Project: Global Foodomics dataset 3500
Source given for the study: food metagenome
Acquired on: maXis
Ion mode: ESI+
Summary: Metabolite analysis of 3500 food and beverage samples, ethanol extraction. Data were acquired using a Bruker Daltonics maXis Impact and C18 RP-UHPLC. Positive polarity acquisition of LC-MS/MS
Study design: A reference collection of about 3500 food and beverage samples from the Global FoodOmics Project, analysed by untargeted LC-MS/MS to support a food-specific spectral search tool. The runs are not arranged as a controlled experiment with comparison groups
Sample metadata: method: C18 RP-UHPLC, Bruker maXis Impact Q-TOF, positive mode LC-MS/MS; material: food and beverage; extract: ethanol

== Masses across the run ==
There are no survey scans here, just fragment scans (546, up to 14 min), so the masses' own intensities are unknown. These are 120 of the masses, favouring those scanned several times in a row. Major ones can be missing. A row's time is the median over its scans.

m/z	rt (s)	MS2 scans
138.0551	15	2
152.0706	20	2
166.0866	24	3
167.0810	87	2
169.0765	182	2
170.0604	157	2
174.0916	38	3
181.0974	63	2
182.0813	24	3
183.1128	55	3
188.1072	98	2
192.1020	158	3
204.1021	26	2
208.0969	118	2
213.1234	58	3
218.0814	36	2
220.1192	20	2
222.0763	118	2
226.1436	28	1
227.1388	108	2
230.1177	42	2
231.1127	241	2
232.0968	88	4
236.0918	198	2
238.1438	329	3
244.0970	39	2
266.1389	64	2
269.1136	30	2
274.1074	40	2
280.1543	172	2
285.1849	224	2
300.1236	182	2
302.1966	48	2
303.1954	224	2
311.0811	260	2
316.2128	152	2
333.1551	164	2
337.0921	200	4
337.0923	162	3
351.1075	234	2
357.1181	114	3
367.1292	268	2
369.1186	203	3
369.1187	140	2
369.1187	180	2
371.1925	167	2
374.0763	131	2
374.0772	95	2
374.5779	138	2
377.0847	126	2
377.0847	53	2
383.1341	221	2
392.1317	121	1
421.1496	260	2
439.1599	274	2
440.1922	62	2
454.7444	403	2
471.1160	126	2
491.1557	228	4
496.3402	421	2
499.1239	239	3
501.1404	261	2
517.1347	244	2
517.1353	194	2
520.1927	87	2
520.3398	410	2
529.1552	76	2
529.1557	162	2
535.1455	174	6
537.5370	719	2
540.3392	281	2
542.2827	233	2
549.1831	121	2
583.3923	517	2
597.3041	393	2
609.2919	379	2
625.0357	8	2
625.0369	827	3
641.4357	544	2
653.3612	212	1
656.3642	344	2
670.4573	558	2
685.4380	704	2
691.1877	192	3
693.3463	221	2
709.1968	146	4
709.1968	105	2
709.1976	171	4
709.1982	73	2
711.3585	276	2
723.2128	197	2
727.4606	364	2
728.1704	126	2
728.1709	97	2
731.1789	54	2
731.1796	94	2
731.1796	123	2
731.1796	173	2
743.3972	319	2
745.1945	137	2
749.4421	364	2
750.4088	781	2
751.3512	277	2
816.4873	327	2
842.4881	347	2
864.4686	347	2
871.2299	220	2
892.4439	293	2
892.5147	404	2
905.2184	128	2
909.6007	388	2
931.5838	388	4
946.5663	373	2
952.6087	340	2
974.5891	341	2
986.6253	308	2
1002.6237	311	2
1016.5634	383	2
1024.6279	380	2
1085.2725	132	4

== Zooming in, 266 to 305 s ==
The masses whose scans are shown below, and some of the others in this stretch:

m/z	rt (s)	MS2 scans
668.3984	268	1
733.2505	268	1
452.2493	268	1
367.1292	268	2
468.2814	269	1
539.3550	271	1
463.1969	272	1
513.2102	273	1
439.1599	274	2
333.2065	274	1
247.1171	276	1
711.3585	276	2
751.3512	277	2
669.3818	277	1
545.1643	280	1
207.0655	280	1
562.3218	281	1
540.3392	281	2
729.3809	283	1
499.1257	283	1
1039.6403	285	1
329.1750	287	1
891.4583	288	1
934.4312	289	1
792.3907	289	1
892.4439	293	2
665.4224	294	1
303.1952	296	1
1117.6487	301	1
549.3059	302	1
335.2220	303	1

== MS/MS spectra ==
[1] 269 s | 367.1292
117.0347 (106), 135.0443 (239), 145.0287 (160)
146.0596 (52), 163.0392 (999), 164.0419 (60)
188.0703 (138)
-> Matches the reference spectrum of N-Caffeoyltryptophan. Formula C20H18N2O5, ion [M+H]+, structure O=C(C=Cc1ccc(O)c(O)c1)NC(Cc1c[nH]c2ccccc12)C(=O)O. Belongs to Organic acids and derivatives > Carboxylic acids and derivatives.
Peaks: 188.0703: C11H10NO2+; 146.0596: C9H8NO+; 145.0287: C9H5O2+; 135.0443: C8H7O2+; 117.0347: C8H5O+

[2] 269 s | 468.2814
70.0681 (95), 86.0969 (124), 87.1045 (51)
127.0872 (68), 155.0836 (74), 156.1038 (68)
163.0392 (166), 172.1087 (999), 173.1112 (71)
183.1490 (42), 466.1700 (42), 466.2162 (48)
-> Small ions: 172.1087 C7H14N3O2+, 127.0872 C6H11N2O+, 86.0969 C5H12N+.

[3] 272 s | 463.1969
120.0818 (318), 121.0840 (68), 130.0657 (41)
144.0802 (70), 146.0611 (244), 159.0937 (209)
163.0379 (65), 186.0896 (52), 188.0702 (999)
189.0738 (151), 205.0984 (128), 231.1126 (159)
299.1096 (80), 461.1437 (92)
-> C25H27N4O5+; most likely C25H26N4O5 as [M+H]+. No structure assigned. Estimated probability 0.89. Likely class: Carboxylic acids and derivatives.
Candidates for C25H26N4O5 [M+H]+, with the chance of each: O=C1CCC(C(=O)NC(Cc2ccccc2)C(=O)NC(Cc2c[nH]c3ccccc23)C(=O)O)N1 (in silico) 18%; O=C(CCC1NC(=O)C(Cc2ccccc2)NC1=O)NC(Cc1c[nH]c2ccccc12)C(=O)O 10%; something else 72%
Peaks: 231.1126: C13H15N2O2+; 205.0984: C11H13N2O2+; 188.0702: C11H10NO2+; 146.0611: C9H8NO+; 144.0802: C10H10N+; 130.0657: C9H8N+; 120.0818: C8H10N+

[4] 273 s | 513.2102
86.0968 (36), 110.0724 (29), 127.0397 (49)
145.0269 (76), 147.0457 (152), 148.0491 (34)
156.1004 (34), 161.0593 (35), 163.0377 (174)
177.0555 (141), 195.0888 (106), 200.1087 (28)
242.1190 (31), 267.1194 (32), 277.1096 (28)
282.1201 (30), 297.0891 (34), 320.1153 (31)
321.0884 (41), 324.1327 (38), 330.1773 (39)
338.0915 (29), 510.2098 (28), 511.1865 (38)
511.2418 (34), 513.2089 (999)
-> Small ions: 127.0397 C6H7O3+, 86.0968 C5H12N+. Often a marker: 86.0968 (leucine or isoleucine immonium); isomers are possible.

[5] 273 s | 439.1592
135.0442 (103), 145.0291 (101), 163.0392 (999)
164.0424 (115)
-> C21H27O10+; most likely C21H26O10 as [M+H]+. No structure assigned. Estimated probability 0.78.
Peaks: 145.0291: C9H5O2+; 135.0442: C8H7O2+

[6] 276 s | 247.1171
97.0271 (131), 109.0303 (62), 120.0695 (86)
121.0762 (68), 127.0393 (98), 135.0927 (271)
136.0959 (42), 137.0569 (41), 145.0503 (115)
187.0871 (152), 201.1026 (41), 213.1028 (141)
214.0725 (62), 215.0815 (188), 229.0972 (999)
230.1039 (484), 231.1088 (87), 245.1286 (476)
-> Small ions: 127.0393 C6H7O3+, 121.0762 C7H9N2+.

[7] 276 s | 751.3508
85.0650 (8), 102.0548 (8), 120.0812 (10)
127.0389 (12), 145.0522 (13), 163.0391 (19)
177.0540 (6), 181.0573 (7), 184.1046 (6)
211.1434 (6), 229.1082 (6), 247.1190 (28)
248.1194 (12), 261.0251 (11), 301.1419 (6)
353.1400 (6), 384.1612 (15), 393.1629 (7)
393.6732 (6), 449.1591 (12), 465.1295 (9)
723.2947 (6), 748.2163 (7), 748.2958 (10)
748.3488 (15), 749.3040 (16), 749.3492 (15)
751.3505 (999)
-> Small ions: 127.0389 C6H7O3+, 120.0812 C8H10N+, 102.0548 C4H8NO2+, 85.0650 C5H9O+. Often a marker: 120.0812 (phenylalanine immonium); isomers are possible.

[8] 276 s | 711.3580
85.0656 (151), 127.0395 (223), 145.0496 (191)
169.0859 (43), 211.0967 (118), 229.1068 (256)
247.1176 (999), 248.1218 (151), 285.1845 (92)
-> Best ion formula, uncertain: C36H55O14+. Estimated probability 0.56.
Peaks: 285.1845: C19H25O2+; 247.1176: C11H19O6+; 229.1068: C11H17O5+; 211.0967: C11H15O4+; 169.0859: C9H13O3+; 145.0496: C6H9O4+; 127.0395: C6H7O3+; 85.0656: C5H9O+

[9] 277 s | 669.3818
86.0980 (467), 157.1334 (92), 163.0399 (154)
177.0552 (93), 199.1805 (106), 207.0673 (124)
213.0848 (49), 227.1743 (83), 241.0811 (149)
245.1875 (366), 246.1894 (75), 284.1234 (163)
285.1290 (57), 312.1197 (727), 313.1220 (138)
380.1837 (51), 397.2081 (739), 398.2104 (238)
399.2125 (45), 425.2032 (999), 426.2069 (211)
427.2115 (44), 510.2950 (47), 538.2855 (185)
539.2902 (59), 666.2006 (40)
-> C31H53N6O10+; most likely C31H52N6O10 as [M+H]+. No structure assigned. Estimated probability 0.77.
Peaks: 425.2032: C19H29N4O7+; 312.1197: C13H18N3O6+; 284.1234: C10H16N6O4+•; 241.0811: C8H11N5O4+•; 207.0673: C12H7N4+; 199.1805: C11H23N2O+; 177.0552: C10H9O3+; 157.1334: C8H17N2O+

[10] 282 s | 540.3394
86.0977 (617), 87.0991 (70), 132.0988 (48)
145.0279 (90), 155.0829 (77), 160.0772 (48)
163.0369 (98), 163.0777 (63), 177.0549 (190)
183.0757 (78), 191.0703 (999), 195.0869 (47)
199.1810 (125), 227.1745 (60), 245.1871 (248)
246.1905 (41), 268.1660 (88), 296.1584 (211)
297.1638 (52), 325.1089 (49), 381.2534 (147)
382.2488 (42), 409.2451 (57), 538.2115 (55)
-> C26H46N5O7+; most likely C26H45N5O7 as [M+H]+. No structure assigned. Estimated probability 0.84. Likely class: Polypeptides. This scan alone may not settle the call.
Peaks: 409.2451: C20H33N4O5+; 382.2488: C23H32N3O2+; 381.2534: C24H33N2O2+; 268.1660: C13H22N3O3+; 245.1871: C12H25N2O3+; 199.1810: C11H23N2O+; 195.0869: C7H15O6+; 191.0703: C11H11O3+; 177.0549: C10H9O3+; 145.0279: C9H5O2+

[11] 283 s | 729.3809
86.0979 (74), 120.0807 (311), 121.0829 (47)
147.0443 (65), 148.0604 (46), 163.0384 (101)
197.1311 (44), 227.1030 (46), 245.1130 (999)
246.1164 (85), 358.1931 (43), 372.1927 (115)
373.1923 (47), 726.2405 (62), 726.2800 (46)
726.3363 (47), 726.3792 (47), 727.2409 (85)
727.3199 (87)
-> C36H53N6O10+; most likely C36H52N6O10 as [M+H]+. No structure assigned. Estimated probability 0.72.
Peaks: 372.1927: C20H26N3O4+; 245.1130: C10H17N2O5+; 227.1030: C10H15N2O4+; 148.0604: C5H10NO4+; 147.0443: C9H7O2+; 120.0807: C8H10N+

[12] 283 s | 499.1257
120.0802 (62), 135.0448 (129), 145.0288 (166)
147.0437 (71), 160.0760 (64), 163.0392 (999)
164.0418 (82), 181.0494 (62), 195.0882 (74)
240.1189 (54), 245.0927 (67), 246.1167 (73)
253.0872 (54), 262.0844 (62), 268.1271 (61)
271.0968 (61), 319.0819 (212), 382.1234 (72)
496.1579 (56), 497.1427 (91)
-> [M+H-H2O]+ of C25H24O12; a weak lead is Isochlorogenic acid A, O=C(C=Cc1ccc(O)c(O)c1)OC1CC(O)(C(=O)O)CC(OC(=O)C=Cc2ccc(O)c(O)c2)C1O or something close to it. This scan alone may not settle the call. Estimated probability 0.66.
Candidates, with the chance of each: Isochlorogenic acid A, O=C(C=Cc1ccc(O)c(O)c1)OC1CC(O)(C(=O)O)CC(OC(=O)C=Cc2ccc(O)c(O)c2)C1O as [M+H-H2O]+ 41%; 3,4-di-O-caffeoylquinic acid, O=C(C=Cc1ccc(O)c(O)c1)OC1CC(O)(C(=O)O)CC(O)C1OC(=O)C=Cc1ccc(O)c(O)c1 as [M+H-H2O]+ 4%; Cynarin, O=C(C=Cc1ccc(O)c(O)c1)OC1CC(OC(=O)C=Cc2ccc(O)c(O)c2)(C(=O)O)CC(O)C1O as [M+H-H2O]+ 4%; 3,4-Dicaffeoyl-1,5-quinolactone, O=C(C=Cc1ccc(O)c(O)c1)OC1CC2(O)CC(OC2=O)C1OC(=O)C=Cc1ccc(O)c(O)c1 as [M+H]+ 3%; something else 48%
Peaks: 319.0819: C16H15O7+; 271.0968: C16H15O4+; 253.0872: C16H13O3+; 181.0494: C9H9O4+; 147.0437: C9H7O2+; 145.0288: C9H5O2+; 135.0448: C8H7O2+

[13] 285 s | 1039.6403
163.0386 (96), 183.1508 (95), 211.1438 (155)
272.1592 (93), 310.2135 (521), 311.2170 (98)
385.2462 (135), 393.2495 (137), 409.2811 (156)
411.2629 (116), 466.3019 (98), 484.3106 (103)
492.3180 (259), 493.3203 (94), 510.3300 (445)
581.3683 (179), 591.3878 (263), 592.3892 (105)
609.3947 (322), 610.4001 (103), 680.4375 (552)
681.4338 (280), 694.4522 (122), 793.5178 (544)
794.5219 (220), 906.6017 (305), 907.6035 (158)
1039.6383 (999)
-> Best ion formula, uncertain: C49H87N10O14+. Estimated probability 0.65.
Peaks: 1039.6383: C49H87N10O14+ (precursor); 484.3106: C18H42N7O8+; 411.2629: C21H31N8O+; 310.2135: C16H28N3O3+; 211.1438: C11H19N2O2+

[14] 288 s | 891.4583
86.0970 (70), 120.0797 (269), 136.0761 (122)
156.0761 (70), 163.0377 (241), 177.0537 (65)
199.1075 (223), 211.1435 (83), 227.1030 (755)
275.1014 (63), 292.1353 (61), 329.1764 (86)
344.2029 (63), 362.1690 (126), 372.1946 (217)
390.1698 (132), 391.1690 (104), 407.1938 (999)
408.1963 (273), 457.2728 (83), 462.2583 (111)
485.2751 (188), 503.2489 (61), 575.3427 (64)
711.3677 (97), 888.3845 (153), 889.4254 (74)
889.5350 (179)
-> Small ions: 136.0761 C8H10NO+, 86.0970 C5H12N+.

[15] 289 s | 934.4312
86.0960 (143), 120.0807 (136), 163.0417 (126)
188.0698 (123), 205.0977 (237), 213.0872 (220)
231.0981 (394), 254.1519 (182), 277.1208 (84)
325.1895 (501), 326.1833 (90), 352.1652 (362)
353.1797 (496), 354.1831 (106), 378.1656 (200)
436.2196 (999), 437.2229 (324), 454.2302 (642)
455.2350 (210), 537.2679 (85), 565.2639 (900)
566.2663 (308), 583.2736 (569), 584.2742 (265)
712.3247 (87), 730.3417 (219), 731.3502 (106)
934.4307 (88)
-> Best ion formula, uncertain: C45H60N9O13+. Estimated probability 0.65.
Peaks: 934.4307: C45H60N9O13+ (precursor); 730.3417: C34H48N7O11+; 712.3247: C40H46N3O9+; 583.2736: C25H39N6O10+; 378.1656: C18H24N3O6+; 325.1895: C16H21N8+; 277.1208: C15H13N6+; 254.1519: C14H22O4+•; 231.0981: C9H15N2O5+; 213.0872: C9H13N2O4+; 205.0977: C11H13N2O2+; 188.0698: C9H8N4O+•; 120.0807: C8H10N+; 86.0960: C5H12N+

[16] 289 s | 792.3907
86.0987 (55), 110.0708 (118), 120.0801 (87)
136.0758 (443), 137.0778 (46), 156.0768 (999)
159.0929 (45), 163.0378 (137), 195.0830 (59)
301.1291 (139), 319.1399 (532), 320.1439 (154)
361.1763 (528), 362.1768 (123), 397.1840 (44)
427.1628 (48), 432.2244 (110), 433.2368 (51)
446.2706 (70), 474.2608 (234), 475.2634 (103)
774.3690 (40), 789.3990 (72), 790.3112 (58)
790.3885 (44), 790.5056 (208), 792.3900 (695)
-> Small ions: 156.0768 C6H10N3O2+, 136.0758 C8H10NO+. Often a marker: 136.0758 (tyrosine immonium); isomers are possible.

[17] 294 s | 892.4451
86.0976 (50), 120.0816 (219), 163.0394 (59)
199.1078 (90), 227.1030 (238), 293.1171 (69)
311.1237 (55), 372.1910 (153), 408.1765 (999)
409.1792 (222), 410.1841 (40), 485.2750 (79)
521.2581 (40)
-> C45H62N7O12+; most likely C45H61N7O12 as [M+H]+. No structure assigned. Estimated probability 0.77.
Peaks: 521.2581: C20H37N6O10+; 485.2750: C25H41O9+; 311.1237: C14H19N2O6+; 293.1171: C19H17O3+; 227.1030: C10H15N2O4+; 199.1078: C9H15N2O3+; 120.0816: C8H10N+

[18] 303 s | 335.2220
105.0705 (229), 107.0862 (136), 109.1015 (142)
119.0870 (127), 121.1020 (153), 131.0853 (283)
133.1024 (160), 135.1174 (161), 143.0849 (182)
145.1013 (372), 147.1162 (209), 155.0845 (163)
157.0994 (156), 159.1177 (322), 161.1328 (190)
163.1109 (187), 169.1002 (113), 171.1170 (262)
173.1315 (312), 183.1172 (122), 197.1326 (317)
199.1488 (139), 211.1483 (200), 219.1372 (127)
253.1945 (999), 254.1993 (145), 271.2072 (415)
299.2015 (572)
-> C20H31O4+; most likely C20H30O4 as [M+H]+. No structure assigned. Estimated probability 0.90.
Peaks: 299.2015: C20H27O2+ loss of 2 H2O; 199.1488: C15H19+; 183.1172: C14H15+; 171.1170: C13H15+; 161.1328: C12H17+; 159.1177: C12H15+; 147.1162: C11H15+; 145.1013: C11H13+; 143.0849: C11H11+; 135.1174: C10H15+; 133.1024: C10H13+; 131.0853: C10H11+; 121.1020: C9H13+; 109.1015: C8H13+; 107.0862: C8H11+; 105.0705: C8H9+

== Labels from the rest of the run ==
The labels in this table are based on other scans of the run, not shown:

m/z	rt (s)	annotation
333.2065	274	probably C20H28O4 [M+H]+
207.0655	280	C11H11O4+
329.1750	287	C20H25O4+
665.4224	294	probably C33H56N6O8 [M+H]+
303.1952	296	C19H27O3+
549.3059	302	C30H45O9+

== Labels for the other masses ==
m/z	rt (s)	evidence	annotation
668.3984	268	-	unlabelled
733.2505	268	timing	probably [2M+H]+ of the molecule that gives 367.1292 (putatively N-Caffeoyltryptophan)
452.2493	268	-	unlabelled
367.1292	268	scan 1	putatively N-Caffeoyltryptophan, C20H18N2O5 [M+H]+
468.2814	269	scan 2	unlabelled
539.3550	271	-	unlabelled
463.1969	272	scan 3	probably C25H26N4O5 [M+H]+
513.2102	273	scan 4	unlabelled
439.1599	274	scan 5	probably C21H26O10 [M+H]+
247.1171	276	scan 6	unlabelled
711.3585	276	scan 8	tentatively C36H55O14+
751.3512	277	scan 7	unlabelled
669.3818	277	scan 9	probably C31H52N6O10 [M+H]+
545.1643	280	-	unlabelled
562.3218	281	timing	probably [M+Na]+ of the molecule that gives 540.3392 (C26H45N5O7)
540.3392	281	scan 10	probably C26H45N5O7 [M+H]+
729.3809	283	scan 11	probably C36H52N6O10 [M+H]+
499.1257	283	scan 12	tentatively Isochlorogenic acid A or an isomer, C25H24O12 [M+H-H2O]+
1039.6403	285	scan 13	tentatively C49H87N10O14+
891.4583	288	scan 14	unlabelled
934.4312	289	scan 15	tentatively C45H60N9O13+
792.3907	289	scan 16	unlabelled
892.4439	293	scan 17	probably C45H61N7O12 [M+H]+
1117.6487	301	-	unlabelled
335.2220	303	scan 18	probably C20H30O4 [M+H]+

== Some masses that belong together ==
- At 268 s, 2 masses probably come from one molecule, putatively N-Caffeoyltryptophan (C20H18N2O5): 367.1292 [M+H]+ and 733.2505 [2M+H]+.
- At 281 s, 2 masses probably come from one molecule, C26H45N5O7: 540.3392 [M+H]+ and 562.3218 [M+Na]+.